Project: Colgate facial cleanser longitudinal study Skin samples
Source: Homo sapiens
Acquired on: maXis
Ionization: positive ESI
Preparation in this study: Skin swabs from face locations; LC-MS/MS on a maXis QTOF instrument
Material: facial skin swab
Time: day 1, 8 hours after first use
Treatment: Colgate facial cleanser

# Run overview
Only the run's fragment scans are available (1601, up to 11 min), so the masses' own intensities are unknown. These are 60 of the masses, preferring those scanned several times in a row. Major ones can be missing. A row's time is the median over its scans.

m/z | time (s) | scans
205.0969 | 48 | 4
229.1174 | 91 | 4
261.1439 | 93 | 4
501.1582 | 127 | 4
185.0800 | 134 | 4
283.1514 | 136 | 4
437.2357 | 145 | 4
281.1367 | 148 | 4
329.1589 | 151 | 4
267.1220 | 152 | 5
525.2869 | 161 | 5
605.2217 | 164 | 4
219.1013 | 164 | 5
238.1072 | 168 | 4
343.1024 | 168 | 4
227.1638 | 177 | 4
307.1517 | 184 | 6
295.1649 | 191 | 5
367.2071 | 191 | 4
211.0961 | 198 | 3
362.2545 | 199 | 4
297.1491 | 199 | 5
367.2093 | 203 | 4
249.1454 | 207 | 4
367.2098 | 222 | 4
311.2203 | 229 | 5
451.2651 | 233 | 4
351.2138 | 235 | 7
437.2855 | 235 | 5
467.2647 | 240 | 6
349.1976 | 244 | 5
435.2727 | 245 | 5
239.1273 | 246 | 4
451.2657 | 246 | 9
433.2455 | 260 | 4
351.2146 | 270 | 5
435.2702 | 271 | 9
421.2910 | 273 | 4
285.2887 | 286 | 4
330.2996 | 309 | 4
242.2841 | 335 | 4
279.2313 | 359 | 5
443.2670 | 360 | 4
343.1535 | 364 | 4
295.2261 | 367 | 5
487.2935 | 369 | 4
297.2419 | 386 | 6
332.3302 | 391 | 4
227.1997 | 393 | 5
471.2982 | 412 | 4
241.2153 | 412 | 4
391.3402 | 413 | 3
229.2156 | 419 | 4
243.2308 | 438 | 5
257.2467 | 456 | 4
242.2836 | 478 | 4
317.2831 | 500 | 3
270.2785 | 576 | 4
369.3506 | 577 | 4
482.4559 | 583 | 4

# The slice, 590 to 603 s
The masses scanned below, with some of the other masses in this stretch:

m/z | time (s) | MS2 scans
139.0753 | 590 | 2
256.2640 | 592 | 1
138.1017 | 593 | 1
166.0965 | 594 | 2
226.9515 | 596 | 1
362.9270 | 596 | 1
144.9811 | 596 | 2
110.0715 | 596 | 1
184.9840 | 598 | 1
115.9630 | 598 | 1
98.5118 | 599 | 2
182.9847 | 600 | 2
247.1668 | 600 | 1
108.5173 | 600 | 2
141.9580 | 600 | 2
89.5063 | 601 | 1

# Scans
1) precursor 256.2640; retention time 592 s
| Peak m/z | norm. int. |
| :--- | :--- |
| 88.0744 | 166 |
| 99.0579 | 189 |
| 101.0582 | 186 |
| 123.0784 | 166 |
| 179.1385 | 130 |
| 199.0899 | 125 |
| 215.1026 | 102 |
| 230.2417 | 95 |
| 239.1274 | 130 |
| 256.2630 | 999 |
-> Ion formula probably C16H34NO+. A better scan would help confirm this.

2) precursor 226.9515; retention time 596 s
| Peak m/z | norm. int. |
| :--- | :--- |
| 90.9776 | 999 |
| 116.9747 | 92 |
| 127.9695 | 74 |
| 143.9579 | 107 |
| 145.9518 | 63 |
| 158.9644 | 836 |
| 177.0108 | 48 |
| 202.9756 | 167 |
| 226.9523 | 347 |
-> Reads as salt cluster ion. (p = 0.97)

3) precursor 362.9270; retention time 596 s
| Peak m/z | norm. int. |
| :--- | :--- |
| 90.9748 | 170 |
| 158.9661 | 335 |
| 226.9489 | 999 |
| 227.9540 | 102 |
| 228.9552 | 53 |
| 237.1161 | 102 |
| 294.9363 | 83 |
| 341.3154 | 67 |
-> Reads as salt cluster ion. (p = 0.80)

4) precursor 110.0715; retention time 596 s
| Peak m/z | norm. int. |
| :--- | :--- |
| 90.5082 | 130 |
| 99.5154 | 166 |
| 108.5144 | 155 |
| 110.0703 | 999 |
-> Composition C5H8N3+; not identified further. A better scan would help confirm this.

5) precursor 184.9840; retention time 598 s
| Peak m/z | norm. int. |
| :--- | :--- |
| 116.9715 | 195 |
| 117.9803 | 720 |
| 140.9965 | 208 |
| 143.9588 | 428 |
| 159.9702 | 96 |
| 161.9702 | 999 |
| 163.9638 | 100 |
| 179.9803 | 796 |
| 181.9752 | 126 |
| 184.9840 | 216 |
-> Reads as inorganic or metal-containing ion. (p = 0.80)

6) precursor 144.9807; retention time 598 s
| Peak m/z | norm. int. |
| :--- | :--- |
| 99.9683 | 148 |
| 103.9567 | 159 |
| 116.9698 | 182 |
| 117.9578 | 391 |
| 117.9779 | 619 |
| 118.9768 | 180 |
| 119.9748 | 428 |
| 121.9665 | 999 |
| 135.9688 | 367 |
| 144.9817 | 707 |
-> Reads as inorganic or metal-containing ion. (p = 0.80)

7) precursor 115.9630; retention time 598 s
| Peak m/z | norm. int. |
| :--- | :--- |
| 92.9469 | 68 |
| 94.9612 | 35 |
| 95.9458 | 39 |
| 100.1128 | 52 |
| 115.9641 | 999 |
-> Reads as inorganic or metal-containing ion. A better scan would help confirm this. (p = 0.77)

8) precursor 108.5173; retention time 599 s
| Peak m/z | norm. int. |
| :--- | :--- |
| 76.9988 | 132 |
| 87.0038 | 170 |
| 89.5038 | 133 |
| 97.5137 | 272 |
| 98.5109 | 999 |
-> Reads as inorganic or metal-containing ion. A better scan would help confirm this. (p = 0.77)

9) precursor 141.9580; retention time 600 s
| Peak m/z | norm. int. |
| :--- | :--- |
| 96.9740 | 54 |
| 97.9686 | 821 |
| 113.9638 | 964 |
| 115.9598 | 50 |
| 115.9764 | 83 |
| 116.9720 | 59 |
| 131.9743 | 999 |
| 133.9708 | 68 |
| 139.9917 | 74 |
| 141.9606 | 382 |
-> Reads as inorganic or metal-containing ion. (p = 0.80)

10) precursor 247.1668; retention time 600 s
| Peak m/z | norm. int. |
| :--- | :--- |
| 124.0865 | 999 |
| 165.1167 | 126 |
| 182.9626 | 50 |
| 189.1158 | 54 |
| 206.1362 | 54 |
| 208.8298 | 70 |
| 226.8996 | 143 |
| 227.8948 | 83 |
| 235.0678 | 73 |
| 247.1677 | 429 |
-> Ion formula probably C12H19N6+. A better scan would help confirm this. (p = 0.85)

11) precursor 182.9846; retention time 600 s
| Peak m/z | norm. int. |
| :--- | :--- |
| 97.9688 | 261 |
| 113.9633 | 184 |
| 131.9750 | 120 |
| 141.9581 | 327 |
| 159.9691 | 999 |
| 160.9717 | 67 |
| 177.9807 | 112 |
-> Reads as inorganic or metal-containing ion. (p = 0.80)

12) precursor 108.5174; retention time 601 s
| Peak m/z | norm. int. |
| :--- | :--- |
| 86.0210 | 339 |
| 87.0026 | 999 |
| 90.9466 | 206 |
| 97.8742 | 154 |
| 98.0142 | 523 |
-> Reads as inorganic or metal-containing ion. A better scan would help confirm this. (p = 0.78)

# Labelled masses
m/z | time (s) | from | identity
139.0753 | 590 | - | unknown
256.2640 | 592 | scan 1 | tentatively C16H34NO+
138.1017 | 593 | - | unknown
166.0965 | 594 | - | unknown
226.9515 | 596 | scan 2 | probably a salt cluster ion
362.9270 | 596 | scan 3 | probably a salt cluster ion
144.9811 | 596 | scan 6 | probably an inorganic or metal-containing ion
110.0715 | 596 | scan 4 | probably C5H8N3+
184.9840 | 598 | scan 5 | probably an inorganic or metal-containing ion
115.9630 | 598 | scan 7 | probably an inorganic or metal-containing ion
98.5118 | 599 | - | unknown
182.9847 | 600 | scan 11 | probably an inorganic or metal-containing ion
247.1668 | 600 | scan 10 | tentatively C12H19N6+
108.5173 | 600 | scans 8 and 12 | probably an inorganic or metal-containing ion
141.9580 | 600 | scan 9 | probably an inorganic or metal-containing ion
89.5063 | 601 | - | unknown